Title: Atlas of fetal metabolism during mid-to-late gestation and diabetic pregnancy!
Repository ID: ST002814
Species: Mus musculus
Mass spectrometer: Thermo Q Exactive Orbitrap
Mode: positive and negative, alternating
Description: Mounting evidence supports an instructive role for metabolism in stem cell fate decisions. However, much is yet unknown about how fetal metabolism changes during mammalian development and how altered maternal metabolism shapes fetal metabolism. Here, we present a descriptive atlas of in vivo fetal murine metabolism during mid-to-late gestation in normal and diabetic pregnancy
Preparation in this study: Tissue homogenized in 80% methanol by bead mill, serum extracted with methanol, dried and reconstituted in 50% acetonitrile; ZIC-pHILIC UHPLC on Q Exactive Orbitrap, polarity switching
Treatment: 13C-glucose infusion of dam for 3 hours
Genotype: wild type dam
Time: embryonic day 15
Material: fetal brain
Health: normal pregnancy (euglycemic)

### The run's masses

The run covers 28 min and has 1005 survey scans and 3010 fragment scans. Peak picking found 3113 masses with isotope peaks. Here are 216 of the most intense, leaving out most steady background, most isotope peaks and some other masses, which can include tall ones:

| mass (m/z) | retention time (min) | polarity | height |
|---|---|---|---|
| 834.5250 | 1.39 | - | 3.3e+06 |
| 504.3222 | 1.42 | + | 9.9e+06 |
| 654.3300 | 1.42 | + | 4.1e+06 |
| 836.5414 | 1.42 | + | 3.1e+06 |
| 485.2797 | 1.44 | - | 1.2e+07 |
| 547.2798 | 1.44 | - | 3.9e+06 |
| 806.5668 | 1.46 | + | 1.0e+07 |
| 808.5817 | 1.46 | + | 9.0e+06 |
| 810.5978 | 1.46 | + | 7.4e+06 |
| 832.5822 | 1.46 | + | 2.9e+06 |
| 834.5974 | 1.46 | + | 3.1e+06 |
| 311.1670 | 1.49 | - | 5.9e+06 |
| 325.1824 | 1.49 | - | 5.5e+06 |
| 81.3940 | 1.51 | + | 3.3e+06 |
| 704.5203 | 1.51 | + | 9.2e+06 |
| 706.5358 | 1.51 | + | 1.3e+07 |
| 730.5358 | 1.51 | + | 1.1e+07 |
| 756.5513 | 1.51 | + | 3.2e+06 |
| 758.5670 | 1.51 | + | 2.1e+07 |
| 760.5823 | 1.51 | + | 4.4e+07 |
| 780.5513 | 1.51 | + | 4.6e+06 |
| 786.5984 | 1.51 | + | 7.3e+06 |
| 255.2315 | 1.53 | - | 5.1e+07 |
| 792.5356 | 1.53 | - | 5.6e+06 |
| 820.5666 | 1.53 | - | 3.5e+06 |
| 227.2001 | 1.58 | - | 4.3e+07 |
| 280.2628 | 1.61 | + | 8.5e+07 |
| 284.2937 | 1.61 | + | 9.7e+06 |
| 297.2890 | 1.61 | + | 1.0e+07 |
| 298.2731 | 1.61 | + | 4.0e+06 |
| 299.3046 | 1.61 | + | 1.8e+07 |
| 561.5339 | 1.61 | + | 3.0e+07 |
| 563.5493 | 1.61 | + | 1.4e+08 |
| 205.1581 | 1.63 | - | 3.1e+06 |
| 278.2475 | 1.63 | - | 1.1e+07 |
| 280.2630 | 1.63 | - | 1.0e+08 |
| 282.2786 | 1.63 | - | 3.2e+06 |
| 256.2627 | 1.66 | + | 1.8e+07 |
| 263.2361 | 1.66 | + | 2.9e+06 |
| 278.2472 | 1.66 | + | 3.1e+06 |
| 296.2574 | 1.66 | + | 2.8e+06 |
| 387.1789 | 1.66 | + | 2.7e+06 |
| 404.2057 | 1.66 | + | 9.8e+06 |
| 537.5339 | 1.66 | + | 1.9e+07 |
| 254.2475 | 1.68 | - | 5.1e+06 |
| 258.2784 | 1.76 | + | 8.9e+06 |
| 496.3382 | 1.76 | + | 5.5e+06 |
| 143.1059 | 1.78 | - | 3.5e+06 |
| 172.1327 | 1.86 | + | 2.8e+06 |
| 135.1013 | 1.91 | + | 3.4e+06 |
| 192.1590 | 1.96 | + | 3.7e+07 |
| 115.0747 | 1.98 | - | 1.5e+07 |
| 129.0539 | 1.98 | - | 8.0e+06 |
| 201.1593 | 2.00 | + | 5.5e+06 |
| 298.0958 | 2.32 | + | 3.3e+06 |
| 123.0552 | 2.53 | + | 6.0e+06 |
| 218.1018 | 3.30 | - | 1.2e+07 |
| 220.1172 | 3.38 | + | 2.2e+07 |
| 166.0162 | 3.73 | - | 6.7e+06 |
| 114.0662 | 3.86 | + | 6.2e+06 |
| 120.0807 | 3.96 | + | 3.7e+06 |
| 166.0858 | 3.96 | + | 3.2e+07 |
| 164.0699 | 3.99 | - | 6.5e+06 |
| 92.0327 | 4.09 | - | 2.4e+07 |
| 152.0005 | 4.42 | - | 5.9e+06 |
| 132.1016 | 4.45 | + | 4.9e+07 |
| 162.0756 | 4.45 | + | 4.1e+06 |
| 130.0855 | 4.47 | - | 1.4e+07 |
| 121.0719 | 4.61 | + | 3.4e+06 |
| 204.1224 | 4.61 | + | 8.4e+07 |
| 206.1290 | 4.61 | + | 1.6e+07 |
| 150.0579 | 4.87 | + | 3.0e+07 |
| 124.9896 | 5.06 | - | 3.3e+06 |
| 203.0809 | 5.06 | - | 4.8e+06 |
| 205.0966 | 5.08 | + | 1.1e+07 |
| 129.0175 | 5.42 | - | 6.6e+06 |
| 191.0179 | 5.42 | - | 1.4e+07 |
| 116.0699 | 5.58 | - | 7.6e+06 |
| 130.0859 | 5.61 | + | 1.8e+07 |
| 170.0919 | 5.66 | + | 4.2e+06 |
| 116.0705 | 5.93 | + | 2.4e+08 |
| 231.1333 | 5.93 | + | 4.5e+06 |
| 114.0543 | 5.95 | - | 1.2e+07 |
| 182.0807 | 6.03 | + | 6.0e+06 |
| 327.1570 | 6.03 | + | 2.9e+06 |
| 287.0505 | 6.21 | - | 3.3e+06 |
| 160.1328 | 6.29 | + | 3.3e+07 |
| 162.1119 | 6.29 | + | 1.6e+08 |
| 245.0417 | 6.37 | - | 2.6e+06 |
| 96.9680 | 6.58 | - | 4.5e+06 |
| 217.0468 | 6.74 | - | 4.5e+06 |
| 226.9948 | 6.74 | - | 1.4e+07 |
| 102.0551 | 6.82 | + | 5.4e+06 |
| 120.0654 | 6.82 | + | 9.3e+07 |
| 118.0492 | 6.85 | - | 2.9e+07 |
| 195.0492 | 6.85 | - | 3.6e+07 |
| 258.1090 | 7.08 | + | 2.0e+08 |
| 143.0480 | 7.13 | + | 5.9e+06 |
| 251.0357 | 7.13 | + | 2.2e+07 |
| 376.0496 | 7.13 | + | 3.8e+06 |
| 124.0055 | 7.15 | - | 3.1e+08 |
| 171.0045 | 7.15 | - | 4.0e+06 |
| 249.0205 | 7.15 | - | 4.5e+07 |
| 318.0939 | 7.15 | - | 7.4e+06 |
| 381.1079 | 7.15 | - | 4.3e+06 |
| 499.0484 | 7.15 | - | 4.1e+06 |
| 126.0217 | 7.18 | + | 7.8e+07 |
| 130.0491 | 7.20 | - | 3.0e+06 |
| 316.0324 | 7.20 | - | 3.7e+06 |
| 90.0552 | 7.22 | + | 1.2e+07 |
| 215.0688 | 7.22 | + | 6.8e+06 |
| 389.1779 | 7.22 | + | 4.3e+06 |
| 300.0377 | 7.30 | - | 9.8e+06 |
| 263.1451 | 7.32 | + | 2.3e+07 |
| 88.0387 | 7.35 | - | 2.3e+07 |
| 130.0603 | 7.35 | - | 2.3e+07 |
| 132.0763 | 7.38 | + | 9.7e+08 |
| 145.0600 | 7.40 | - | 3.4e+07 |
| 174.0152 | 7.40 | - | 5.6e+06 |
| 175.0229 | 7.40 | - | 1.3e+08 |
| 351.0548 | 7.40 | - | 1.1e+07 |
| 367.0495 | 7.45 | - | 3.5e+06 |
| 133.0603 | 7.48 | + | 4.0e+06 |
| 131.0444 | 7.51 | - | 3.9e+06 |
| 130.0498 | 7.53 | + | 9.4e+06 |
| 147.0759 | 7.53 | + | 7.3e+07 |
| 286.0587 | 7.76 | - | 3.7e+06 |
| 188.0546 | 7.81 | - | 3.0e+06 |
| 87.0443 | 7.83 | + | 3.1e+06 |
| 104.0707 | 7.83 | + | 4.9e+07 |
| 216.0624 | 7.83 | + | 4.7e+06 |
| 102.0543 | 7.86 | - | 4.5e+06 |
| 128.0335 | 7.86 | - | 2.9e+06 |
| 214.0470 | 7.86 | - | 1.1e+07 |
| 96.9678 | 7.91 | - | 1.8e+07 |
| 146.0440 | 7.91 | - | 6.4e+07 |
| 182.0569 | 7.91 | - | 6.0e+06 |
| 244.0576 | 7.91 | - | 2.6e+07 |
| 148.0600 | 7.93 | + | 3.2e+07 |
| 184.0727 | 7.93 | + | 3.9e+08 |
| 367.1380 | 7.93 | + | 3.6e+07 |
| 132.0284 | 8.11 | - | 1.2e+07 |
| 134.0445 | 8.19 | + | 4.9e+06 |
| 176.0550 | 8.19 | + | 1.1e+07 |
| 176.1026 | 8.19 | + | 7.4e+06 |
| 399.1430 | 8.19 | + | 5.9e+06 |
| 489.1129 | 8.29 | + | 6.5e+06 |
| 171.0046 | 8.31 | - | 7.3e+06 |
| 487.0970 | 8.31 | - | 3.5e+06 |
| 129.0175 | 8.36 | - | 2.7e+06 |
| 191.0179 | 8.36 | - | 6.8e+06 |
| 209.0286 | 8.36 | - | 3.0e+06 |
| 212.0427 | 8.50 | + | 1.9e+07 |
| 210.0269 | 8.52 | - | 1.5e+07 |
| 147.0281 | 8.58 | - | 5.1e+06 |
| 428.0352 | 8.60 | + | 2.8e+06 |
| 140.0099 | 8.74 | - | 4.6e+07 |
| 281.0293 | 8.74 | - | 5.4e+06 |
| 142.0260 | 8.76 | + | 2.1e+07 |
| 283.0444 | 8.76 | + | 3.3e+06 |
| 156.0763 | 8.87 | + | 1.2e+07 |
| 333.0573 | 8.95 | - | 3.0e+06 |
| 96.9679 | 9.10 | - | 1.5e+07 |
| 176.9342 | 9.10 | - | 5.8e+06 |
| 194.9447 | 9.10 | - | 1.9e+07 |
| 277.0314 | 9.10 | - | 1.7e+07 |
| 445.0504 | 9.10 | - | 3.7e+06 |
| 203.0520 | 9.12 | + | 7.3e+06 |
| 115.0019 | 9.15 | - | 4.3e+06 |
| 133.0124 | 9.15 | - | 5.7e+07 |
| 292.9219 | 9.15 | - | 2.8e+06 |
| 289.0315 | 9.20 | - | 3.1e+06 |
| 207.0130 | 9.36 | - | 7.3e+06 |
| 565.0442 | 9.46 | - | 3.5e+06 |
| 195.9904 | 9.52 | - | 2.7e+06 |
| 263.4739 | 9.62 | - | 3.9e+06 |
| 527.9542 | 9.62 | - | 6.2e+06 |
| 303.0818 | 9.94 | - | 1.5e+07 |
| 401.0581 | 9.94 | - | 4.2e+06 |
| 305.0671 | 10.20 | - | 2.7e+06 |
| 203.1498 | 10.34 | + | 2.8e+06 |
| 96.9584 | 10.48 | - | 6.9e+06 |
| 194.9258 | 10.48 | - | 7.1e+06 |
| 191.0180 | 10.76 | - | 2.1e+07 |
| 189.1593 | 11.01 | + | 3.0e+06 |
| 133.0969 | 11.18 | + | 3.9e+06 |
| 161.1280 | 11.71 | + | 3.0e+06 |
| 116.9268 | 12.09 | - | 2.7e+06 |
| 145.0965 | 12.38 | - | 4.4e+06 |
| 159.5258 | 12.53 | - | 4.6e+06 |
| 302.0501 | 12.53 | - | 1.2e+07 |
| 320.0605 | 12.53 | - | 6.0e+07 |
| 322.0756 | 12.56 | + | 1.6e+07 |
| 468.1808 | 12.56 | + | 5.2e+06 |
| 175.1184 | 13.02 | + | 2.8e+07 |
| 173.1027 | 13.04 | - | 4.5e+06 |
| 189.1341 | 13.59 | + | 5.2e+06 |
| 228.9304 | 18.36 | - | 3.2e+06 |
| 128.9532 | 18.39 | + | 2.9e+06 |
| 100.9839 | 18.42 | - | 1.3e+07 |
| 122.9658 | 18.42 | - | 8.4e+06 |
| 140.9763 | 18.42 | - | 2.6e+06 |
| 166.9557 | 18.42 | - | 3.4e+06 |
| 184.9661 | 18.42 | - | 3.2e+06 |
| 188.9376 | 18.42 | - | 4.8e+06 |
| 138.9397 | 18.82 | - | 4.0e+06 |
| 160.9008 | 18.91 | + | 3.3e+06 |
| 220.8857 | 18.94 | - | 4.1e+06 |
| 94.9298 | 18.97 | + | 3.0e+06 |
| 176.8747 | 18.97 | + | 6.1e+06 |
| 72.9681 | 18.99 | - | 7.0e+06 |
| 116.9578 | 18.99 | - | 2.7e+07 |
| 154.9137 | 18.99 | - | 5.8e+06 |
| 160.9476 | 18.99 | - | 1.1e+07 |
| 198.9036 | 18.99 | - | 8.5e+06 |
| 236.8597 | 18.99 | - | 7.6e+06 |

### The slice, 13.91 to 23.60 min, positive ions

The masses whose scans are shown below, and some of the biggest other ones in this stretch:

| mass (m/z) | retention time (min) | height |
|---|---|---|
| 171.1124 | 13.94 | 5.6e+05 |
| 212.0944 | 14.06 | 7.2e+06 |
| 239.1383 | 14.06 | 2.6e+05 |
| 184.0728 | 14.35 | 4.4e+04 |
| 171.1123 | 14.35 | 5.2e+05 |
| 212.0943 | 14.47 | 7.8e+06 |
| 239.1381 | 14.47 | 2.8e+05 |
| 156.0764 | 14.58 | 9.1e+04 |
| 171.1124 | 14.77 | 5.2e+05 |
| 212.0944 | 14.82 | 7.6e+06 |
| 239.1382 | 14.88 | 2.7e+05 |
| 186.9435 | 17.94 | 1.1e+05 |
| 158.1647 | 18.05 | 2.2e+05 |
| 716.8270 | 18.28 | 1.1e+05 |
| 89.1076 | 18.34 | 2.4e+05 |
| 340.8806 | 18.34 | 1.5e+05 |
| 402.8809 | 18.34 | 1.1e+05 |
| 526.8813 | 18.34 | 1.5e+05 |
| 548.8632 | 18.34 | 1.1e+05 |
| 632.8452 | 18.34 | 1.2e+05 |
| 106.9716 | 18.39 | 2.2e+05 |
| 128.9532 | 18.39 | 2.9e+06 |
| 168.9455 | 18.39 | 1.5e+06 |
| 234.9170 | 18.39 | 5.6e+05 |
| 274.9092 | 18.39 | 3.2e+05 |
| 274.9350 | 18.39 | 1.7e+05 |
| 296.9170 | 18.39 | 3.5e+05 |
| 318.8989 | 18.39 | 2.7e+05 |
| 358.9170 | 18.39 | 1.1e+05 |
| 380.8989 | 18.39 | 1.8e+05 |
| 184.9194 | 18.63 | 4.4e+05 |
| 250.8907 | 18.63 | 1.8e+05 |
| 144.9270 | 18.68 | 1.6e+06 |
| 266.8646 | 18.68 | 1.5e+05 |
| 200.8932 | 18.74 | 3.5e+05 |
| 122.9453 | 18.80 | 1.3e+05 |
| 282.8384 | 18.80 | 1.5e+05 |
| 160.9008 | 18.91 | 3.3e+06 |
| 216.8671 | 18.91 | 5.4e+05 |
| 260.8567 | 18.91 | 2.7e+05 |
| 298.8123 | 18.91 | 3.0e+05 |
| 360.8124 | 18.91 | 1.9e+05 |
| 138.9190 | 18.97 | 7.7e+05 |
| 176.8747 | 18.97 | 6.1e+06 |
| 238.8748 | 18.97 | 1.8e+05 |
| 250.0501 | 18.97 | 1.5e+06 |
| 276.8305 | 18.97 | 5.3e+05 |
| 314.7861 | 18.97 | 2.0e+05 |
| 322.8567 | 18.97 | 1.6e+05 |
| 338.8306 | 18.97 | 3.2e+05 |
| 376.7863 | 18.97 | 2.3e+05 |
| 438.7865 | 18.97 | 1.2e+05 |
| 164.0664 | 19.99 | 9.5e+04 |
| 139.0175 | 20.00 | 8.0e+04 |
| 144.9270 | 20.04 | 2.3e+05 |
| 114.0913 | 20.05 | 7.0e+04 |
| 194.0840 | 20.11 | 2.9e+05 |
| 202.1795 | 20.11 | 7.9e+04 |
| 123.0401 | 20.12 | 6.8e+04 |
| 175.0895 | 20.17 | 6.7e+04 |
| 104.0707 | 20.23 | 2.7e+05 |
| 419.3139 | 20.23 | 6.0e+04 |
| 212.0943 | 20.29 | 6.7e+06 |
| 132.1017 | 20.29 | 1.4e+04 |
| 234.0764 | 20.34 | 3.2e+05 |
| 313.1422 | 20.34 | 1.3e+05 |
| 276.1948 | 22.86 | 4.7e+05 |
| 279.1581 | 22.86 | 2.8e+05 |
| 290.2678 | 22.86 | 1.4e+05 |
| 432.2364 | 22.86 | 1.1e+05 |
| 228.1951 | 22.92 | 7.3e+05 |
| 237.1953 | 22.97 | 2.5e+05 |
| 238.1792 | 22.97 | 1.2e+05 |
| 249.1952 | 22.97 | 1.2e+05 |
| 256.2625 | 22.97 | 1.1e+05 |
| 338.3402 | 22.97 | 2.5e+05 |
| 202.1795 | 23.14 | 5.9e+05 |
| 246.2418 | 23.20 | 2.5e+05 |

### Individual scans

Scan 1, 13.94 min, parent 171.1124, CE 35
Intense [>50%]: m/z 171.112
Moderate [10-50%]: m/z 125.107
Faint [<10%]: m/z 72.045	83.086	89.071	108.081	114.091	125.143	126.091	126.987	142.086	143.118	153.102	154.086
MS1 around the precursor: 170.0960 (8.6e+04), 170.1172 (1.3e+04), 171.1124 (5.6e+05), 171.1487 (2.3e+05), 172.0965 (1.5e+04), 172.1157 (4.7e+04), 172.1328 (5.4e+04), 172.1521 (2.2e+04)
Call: Ion formula C8H15N2O2+; adduct and structure open.
Chance of each structure for C8H14N2O2 [M+H]+:
0.10 1,5-diazecane-2,6-dione, O=C1CCCCNC(=O)CCN1
0.90 other
Peak assignments:
171.112 C8H15N2O2+ (precursor)
154.086 C8H12NO2+
153.102 C8H13N2O+
142.086 C7H12NO2+
126.091 C7H12NO+
125.107 C7H13N2+
114.091 C6H12NO+
108.081 C7H10N+
89.071 C3H9N2O+
83.086 C6H11+
72.045 C3H6NO+

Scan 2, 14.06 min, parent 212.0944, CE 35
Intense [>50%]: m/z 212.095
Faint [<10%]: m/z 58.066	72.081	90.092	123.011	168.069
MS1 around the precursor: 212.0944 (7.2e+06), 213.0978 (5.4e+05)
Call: Ion formula C7H18NO4S+; adduct and structure open.
Peak assignments:
212.095 C7H18NO4S+ (precursor)
168.069 C5H14NO3S+
123.011 C3H7O3S+
90.092 C4H12NO+
72.081 C4H10N+
58.066 C3H8N+

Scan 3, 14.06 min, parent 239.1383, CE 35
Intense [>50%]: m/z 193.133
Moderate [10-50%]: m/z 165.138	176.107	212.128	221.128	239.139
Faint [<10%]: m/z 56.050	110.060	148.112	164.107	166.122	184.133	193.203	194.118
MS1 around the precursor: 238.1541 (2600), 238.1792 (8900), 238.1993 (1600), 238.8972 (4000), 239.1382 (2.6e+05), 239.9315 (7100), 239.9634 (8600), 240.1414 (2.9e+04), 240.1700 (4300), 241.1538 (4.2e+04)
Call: Ion formula C12H19N2O3+; adduct and structure open.
Chance of each structure for C12H18N2O3 [M+H]+:
0.04 O=C(O)C1C2CNCC(C2)C2CCCC(=O)N21
0.04 2-amino-6-(2-formyl-5-methylpyrrol-1-yl)hexanoic acid, Cc1ccc(C=O)n1CCCCC(N)C(=O)O (in silico)
0.03 O=C(O)C1CC2(CN1)CC1(CCCC1)NC2=O
0.89 other
Peak assignments:
239.139 C12H19N2O3+ (precursor)
221.128 C12H17N2O2+
212.128 C11H18NO3+
194.118 C11H16NO2+
193.133 C11H17N2O+
176.107 C11H14NO+
166.122 C10H16NO+
165.138 C10H17N2+
164.107 C10H14NO+
148.112 C10H14N+
56.050 C3H6N+

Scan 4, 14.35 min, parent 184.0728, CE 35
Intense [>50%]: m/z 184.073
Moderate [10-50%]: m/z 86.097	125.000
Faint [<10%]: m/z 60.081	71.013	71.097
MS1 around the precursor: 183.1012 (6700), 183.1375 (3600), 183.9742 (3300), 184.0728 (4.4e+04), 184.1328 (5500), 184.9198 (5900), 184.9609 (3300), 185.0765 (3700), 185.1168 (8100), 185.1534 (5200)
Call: Ion formula C5H15NO4P+; adduct and structure open.
Peak assignments:
184.073 C5H15NO4P+ (precursor)
125.000 C2H6O4P+
86.097 C5H12N+
60.081 C3H10N+

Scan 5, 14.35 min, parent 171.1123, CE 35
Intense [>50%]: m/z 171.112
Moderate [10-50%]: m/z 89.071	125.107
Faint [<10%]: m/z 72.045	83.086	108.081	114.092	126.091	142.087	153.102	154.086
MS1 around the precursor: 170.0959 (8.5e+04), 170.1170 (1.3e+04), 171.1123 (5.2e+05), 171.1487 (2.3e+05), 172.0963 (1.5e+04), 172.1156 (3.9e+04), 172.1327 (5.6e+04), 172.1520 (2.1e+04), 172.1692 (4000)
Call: Ion formula C8H15N2O2+; adduct and structure open.
Chance of each structure for C8H14N2O2 [M+H]+:
0.10 1,5-diazecane-2,6-dione, O=C1CCCCNC(=O)CCN1
0.90 other
Peak assignments:
171.112 C8H15N2O2+ (precursor)
154.086 C8H12NO2+
142.087 C7H12NO2+
126.091 C7H12NO+
125.107 C7H13N2+
114.092 C6H12NO+
108.081 C7H10N+
89.071 C3H9N2O+
83.086 C6H11+
72.045 C3H6NO+

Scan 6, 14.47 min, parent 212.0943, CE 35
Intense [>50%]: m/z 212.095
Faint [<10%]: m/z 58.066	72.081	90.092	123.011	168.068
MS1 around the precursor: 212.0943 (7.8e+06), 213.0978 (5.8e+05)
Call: Ion formula C7H18NO4S+; adduct and structure open. Class: Organic sulfonic acids and derivatives.
Peak assignments:
212.095 C7H18NO4S+ (precursor)
168.068 C5H14NO3S+
123.011 C3H7O3S+
90.092 C4H12NO+
72.081 C4H10N+
58.066 C3H8N+

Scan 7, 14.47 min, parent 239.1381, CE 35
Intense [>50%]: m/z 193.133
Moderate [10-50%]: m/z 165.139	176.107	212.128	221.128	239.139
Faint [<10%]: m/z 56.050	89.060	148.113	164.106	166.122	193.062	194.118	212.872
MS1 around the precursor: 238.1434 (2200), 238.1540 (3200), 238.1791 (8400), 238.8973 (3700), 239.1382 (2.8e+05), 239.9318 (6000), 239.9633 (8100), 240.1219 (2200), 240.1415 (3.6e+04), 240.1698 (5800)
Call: Ion formula C12H19N2O3+; adduct and structure open. Class: Carboxylic acids and derivatives.
Chance of each structure for C12H18N2O3 [M+H]+:
0.04 O=C(O)C1C2CNCC(C2)C2CCCC(=O)N21
0.04 2-amino-6-(2-formyl-5-methylpyrrol-1-yl)hexanoic acid, Cc1ccc(C=O)n1CCCCC(N)C(=O)O (in silico)
0.03 O=C(O)C1CC2(CN1)CC1(CCCC1)NC2=O
0.89 other
Peak assignments:
239.139 C12H19N2O3+ (precursor)
221.128 C12H17N2O2+
212.128 C11H18NO3+
194.118 C11H16NO2+
193.133 C11H17N2O+
176.107 C11H14NO+
166.122 C10H16NO+
165.139 C10H17N2+
164.106 C10H14NO+
148.113 C10H14N+
56.050 C3H6N+

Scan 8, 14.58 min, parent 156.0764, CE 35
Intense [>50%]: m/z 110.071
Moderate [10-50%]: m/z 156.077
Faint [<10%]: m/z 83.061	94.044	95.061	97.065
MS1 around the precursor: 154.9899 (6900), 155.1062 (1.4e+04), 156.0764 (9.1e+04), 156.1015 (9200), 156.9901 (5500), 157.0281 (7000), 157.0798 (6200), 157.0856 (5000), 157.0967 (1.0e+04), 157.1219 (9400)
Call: [M+H]+ of C6H9N3O2: histidine, NC(Cc1c[nH]cn1)C(=O)O, or an isomer much like it.
Chance of each structure for C6H9N3O2 [M+H]+:
0.46 histidine, NC(Cc1c[nH]cn1)C(=O)O
0.54 other
Peak assignments:
156.077 C6H10N3O2+ (precursor)
110.071 C5H8N3+
95.061 C5H7N2+
83.061 C4H7N2+

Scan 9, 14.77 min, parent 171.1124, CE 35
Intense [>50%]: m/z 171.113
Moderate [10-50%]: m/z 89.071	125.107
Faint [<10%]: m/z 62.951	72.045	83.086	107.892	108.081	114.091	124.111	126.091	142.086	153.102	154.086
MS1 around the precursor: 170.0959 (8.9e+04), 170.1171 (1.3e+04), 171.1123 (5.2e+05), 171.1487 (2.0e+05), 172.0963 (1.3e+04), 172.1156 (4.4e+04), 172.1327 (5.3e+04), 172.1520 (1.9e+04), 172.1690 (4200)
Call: Ion formula C8H15N2O2+; adduct and structure open.
Chance of each structure for C8H14N2O2 [M+H]+:
0.10 1,5-diazecane-2,6-dione, O=C1CCCCNC(=O)CCN1
0.90 other
Peak assignments:
171.113 C8H15N2O2+ (precursor)
154.086 C8H12NO2+
153.102 C8H13N2O+
142.086 C7H12NO2+
126.091 C7H12NO+
125.107 C7H13N2+
114.091 C6H12NO+
108.081 C7H10N+
89.071 C3H9N2O+
83.086 C6H11+
72.045 C3H6NO+

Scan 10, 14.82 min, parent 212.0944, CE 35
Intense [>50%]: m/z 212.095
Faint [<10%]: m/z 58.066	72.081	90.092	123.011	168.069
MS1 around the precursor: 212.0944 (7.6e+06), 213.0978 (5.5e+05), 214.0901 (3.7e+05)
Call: Ion formula C7H18NO4S+; adduct and structure open.
Peak assignments:
212.095 C7H18NO4S+ (precursor)
168.069 C5H14NO3S+
123.011 C3H7O3S+
90.092 C4H12NO+
72.081 C4H10N+
58.066 C3H8N+

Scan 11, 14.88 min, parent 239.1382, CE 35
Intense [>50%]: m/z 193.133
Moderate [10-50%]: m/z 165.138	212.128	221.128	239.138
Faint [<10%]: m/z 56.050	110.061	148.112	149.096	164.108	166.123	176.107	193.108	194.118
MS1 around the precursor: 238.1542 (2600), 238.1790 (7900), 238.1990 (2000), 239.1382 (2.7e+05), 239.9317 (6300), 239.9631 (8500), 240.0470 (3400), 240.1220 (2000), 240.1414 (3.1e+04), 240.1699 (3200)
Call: Ion formula C12H19N2O3+; adduct and structure open. Class: Carboxylic acids and derivatives.
Chance of each structure for C12H18N2O3 [M+H]+:
0.04 O=C(O)C1C2CNCC(C2)C2CCCC(=O)N21
0.04 2-amino-6-(2-formyl-5-methylpyrrol-1-yl)hexanoic acid, Cc1ccc(C=O)n1CCCCC(N)C(=O)O (in silico)
0.03 O=C(O)C1CC2(CN1)CC1(CCCC1)NC2=O
0.89 other
Peak assignments:
239.138 C12H19N2O3+ (precursor)
221.128 C12H17N2O2+
212.128 C11H18NO3+
194.118 C11H16NO2+
193.133 C11H17N2O+
176.107 C11H14NO+
166.123 C10H16NO+
165.138 C10H17N2+
164.108 C10H14NO+
148.112 C10H14N+

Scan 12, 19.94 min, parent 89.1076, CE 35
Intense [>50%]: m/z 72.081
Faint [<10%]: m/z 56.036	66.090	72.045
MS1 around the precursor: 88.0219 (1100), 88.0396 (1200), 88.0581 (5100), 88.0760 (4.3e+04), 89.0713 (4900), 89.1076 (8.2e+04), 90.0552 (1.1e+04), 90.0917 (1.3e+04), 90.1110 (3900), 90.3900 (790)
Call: C4H13N2+; most likely C4H12N2 as [M+H]+. No structure assigned.
Chance of each structure for C4H12N2 [M+H]+:
0.38 Putrescine, NCCCCN
0.03 1,1-Dimethylethylenediamine, CN(C)CCN
0.59 other
Peak assignments:
72.081 C4H10N+

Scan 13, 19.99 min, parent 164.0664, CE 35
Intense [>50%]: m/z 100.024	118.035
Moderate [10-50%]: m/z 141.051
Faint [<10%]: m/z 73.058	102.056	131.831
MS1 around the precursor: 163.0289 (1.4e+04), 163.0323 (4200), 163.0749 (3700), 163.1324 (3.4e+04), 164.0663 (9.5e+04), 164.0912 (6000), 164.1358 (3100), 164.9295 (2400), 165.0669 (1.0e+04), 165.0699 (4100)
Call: Probably not a sample metabolite as such: magnesium adduct ion, MgC6H10N3O+.

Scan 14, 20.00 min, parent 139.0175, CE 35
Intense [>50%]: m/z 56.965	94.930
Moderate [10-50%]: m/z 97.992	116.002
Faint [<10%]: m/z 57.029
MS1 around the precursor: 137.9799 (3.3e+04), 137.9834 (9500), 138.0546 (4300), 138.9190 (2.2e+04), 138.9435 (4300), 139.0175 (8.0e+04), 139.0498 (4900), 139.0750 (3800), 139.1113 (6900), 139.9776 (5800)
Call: Reads as inorganic or metal-containing ion.

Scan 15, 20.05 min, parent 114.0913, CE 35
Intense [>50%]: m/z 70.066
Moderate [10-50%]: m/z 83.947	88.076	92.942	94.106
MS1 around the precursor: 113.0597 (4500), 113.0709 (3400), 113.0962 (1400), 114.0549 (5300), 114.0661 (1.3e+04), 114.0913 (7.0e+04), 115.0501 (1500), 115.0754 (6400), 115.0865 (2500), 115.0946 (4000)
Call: C6H12NO+; most likely C6H11NO as [M+H]+. No structure assigned.
Chance of each structure for C6H13NO2 [M+H-H2O]+:
0.16 4-(2-Hydroxyethyl)morpholine, OCCN1CCOCC1
0.84 other
Peak assignments:
88.076 C4H10NO+
70.066 C4H8N+

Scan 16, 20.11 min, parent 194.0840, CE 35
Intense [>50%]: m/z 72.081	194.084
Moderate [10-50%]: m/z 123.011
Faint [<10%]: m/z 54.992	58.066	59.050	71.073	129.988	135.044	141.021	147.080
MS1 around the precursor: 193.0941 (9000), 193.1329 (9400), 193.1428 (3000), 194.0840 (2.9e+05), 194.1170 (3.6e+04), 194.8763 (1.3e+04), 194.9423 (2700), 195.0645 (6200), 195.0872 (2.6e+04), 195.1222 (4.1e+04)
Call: Ion formula probably C7H16NO3S+.
Peak assignments:
194.084 C7H16NO3S+ (precursor)
123.011 C3H7O3S+
72.081 C4H10N+

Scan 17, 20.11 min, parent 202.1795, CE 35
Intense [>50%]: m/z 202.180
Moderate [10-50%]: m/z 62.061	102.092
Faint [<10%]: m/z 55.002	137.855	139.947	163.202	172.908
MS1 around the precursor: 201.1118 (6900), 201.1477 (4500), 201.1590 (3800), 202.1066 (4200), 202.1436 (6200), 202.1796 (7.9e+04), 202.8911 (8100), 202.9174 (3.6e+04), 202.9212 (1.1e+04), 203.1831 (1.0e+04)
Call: Likely 4-Hydroxy-1-(2-hydroxyethyl)-2,2,6,6-tetramethylpiperidine, CC1(C)CC(O)CC(C)(C)N1CCO (C11H23NO2, [M+H]+).
Chance of each structure for C11H23NO2 [M+H]+:
0.75 4-Hydroxy-1-(2-hydroxyethyl)-2,2,6,6-tetramethylpiperidine, CC1(C)CC(O)CC(C)(C)N1CCO
0.25 other
Peak assignments:
202.180 C11H24NO2+ (precursor)
102.092 C5H12NO+
62.061 C2H8NO+

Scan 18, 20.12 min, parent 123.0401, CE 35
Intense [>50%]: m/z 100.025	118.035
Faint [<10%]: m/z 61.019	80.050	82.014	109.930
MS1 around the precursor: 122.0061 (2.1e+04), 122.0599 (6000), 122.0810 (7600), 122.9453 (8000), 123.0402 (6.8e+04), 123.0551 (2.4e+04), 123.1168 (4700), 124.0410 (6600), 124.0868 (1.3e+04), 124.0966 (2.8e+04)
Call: Probably not a sample metabolite as such: magnesium adduct ion, MgC4H7N2O+.

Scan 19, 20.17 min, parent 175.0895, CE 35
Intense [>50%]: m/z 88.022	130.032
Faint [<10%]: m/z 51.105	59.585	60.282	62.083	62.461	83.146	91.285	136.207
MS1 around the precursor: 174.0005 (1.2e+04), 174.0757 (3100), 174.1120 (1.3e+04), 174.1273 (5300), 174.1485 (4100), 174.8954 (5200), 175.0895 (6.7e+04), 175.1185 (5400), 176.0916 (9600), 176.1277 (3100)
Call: Tentatively N,N-dimethylmorpholine-4-carbothioamide, CN(C)C(=S)N1CCOCC1 (C7H14N2OS, [M+H]+). This scan alone may not settle the call.
Chance of each structure for C7H14N2OS [M+H]+:
0.55 N,N-dimethylmorpholine-4-carbothioamide, CN(C)C(=S)N1CCOCC1
0.45 other
Peak assignments:
130.032 C5H8NOS+
88.022 C3H6NS+

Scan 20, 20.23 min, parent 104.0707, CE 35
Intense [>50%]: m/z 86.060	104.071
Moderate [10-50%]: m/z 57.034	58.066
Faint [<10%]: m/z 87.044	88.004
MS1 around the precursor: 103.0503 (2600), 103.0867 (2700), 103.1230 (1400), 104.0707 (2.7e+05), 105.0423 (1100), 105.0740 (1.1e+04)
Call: Tentatively 3-aminoisobutanoic acid, CC(CN)C(=O)O (C4H9NO2, [M+H]+).
Chance of each structure for C4H9NO2 [M+H]+:
0.62 3-aminoisobutanoic acid, CC(CN)C(=O)O
0.38 other
Peak assignments:
104.071 C4H10NO2+ (precursor)
87.044 C4H7O2+
86.060 C4H8NO+
58.066 C3H8N+
57.034 C3H5O+

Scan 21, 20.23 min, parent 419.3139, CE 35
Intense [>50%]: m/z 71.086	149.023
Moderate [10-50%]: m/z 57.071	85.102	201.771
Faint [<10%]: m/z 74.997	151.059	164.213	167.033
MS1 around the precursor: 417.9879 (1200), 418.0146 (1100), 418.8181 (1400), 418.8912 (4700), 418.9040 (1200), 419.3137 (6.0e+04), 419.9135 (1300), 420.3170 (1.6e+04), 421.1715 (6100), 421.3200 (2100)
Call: C26H43O4+; most likely C26H42O4 as [M+H]+. No structure assigned.
Peak assignments:
167.033 C8H7O4+
149.023 C8H5O3+
85.102 C6H13+
71.086 C5H11+
57.071 C4H9+

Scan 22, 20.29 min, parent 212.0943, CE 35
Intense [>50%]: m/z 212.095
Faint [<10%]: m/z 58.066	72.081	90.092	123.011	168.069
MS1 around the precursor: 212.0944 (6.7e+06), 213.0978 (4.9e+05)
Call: Ion formula C7H18NO4S+; adduct and structure open.
Peak assignments:
212.095 C7H18NO4S+ (precursor)
168.069 C5H14NO3S+
123.011 C3H7O3S+
90.092 C4H12NO+
72.081 C4H10N+
58.066 C3H8N+

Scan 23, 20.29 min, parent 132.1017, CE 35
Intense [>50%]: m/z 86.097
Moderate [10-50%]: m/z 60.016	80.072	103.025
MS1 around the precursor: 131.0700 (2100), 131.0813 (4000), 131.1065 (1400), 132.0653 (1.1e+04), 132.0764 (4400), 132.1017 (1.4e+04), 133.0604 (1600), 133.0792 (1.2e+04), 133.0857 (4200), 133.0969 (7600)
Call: C6H14NO2+; most likely C6H13NO2 as [M+H]+. No structure assigned. Class: Carboxylic acids and derivatives. The spectrum may be mixed.
Chance of each structure for C6H13NO2 [M+H]+:
0.27 Isoleucine, CCC(C)C(N)C(=O)O
0.06 Leucine, CC(C)CC(N)C(=O)O
0.67 other
Peak assignments:
86.097 C5H12N+

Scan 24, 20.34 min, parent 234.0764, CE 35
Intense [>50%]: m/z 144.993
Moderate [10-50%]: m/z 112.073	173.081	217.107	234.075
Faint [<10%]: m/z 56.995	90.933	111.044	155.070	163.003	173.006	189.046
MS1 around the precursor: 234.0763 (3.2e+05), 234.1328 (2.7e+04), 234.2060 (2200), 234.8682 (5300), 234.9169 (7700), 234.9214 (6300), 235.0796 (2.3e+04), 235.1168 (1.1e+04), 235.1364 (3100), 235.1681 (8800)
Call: Tentatively C[N+](C)(CCO)CCCS(=O)(=O)[O-] (C7H17NO4S, [M+Na]+).
Chance of each structure for C7H17NO4S [M+Na]+:
0.59 C[N+](C)(CCO)CCCS(=O)(=O)[O-]
0.41 other
Peak assignments:
234.075 C7H17NNaO4S+ (precursor)
163.003 C3H8NaO4S+
144.993 C3H6NaO3S+
112.073 C4H11NNaO+
111.044 C6H7O2+

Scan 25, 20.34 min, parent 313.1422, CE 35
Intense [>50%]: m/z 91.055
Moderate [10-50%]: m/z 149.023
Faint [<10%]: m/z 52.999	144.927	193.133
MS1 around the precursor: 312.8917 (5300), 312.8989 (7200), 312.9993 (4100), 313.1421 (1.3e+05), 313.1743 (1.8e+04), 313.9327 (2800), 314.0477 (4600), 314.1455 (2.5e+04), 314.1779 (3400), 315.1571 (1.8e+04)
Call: Likely Benzyl butyl phthalate, CCCCOC(=O)c1ccccc1C(=O)OCc1ccccc1 or a close isomer (C19H20O4, [M+H]+).
Peak assignments:
149.023 C8H5O3+
91.055 C7H7+

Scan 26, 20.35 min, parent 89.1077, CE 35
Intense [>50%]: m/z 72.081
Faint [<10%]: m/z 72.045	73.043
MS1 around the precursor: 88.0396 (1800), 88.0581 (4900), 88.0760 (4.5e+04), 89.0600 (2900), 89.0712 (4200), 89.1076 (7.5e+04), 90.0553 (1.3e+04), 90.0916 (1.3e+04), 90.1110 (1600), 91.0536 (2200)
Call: Ion formula probably C4H13N2+.
Peak assignments:
72.081 C4H10N+

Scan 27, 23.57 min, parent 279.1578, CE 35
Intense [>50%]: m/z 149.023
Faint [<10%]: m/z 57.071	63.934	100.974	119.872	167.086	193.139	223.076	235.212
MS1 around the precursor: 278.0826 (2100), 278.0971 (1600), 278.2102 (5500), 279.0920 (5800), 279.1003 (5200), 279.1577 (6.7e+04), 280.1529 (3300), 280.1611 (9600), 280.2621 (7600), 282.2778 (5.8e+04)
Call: C16H23O4+; most likely C16H22O4 as [M+H]+. No structure assigned.
Chance of each structure for C16H22O4 [M+H]+:
0.29 Diisobutyl phthalate, CC(C)COC(=O)c1ccccc1C(=O)OCC(C)C
0.09 Dibutyl phthalate, CCCCOC(=O)c1ccccc1C(=O)OCCCC
0.62 other
Peak assignments:
149.023 C8H5O3+

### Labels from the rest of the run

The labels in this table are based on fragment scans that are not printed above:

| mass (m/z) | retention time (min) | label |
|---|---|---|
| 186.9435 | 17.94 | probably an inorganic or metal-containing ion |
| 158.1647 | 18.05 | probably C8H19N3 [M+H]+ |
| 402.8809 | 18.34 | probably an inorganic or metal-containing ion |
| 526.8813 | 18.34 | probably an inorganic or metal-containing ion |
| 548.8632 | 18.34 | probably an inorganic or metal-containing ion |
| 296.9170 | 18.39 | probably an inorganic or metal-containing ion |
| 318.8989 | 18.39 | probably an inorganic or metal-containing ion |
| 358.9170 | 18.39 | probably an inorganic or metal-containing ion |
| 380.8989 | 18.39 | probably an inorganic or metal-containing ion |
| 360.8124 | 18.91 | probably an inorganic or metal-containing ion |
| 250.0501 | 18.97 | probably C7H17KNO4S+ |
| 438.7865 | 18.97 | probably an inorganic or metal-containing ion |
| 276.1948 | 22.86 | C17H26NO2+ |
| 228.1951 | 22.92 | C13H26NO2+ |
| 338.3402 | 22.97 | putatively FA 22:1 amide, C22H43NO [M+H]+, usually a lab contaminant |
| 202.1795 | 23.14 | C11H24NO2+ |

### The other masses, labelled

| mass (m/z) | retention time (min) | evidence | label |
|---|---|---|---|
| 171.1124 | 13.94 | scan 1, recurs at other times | C8H15N2O2+ (perhaps background, or a peak's tail) |
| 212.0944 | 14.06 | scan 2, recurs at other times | C7H18NO4S+ (perhaps background, or a peak's tail) |
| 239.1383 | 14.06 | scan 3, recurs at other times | C12H19N2O3+ (perhaps background, or a peak's tail) |
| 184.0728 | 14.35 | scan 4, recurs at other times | C5H15NO4P+ (perhaps background, or a peak's tail) |
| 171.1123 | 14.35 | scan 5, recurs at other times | C8H15N2O2+ (perhaps background, or a peak's tail) |
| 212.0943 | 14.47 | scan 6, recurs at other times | C7H18NO4S+ (perhaps background, or a peak's tail) |
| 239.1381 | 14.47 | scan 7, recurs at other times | C12H19N2O3+ (perhaps background, or a peak's tail) |
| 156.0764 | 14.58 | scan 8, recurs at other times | histidine or an isomer, C6H9N3O2 [M+H]+ (perhaps background, or a peak's tail) |
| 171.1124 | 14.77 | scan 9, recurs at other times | C8H15N2O2+ (perhaps background, or a peak's tail) |
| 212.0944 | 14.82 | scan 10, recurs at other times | C7H18NO4S+ (perhaps background, or a peak's tail) |
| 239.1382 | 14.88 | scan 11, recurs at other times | C12H19N2O3+ (perhaps background, or a peak's tail) |
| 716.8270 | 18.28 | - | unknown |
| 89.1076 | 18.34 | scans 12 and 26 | probably C4H12N2 [M+H]+ |
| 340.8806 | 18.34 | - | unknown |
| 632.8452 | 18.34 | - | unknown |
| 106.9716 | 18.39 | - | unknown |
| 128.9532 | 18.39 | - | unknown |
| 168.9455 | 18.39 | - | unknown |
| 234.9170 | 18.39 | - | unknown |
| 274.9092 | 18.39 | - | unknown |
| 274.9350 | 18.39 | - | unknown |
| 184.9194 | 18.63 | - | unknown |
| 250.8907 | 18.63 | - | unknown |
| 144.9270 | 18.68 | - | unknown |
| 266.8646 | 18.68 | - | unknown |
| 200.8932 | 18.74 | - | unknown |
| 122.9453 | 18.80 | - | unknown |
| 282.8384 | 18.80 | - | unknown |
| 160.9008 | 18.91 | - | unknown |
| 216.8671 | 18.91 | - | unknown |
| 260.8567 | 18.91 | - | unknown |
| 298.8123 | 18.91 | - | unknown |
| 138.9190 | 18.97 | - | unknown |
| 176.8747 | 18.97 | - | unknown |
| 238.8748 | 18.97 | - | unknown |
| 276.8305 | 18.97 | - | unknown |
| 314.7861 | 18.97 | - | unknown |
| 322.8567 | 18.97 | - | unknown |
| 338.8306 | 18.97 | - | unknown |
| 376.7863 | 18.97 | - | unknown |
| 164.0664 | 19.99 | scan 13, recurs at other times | probably a magnesium adduct ion (perhaps background, or a peak's tail) |
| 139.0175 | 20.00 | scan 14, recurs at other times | probably an inorganic or metal-containing ion (perhaps background, or a peak's tail) |
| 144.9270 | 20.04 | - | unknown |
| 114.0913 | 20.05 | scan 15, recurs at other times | probably C6H11NO [M+H]+ (perhaps background, or a peak's tail) |
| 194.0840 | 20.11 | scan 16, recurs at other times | tentatively C7H16NO3S+ (perhaps background, or a peak's tail) |
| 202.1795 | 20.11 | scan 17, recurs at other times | likely 4-Hydroxy-1-(2-hydroxyethyl)-2,2,6,6-tetramethylpiperidine, C11H23NO2 [M+H]+, usually a lab contaminant (perhaps background, or a peak's tail) |
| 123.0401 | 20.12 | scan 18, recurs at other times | probably a magnesium adduct ion (perhaps background, or a peak's tail) |
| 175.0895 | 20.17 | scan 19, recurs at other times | tentatively N,N-dimethylmorpholine-4-carbothioamide, C7H14N2OS [M+H]+ (perhaps background, or a peak's tail) |
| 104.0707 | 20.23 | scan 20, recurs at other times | tentatively 3-aminoisobutanoic acid, C4H9NO2 [M+H]+ (perhaps background, or a peak's tail) |
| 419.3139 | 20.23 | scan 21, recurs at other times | probably C26H42O4 [M+H]+ (perhaps background, or a peak's tail) |
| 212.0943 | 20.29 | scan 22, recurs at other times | C7H18NO4S+ (perhaps background, or a peak's tail) |
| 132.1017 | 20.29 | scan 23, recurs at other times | probably C6H13NO2 [M+H]+ (the spectrum may be mixed) (perhaps background, or a peak's tail) |
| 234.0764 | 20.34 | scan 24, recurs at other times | tentatively C[N+](C)(CCO)CCCS(=O)(=O)[O-], C7H17NO4S [M+Na]+, usually a lab contaminant (perhaps background, or a peak's tail) |
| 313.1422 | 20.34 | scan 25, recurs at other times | likely Benzyl butyl phthalate or an isomer, C19H20O4 [M+H]+, usually a lab contaminant (perhaps background, or a peak's tail) |
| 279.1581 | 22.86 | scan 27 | probably C16H22O4 [M+H]+ |
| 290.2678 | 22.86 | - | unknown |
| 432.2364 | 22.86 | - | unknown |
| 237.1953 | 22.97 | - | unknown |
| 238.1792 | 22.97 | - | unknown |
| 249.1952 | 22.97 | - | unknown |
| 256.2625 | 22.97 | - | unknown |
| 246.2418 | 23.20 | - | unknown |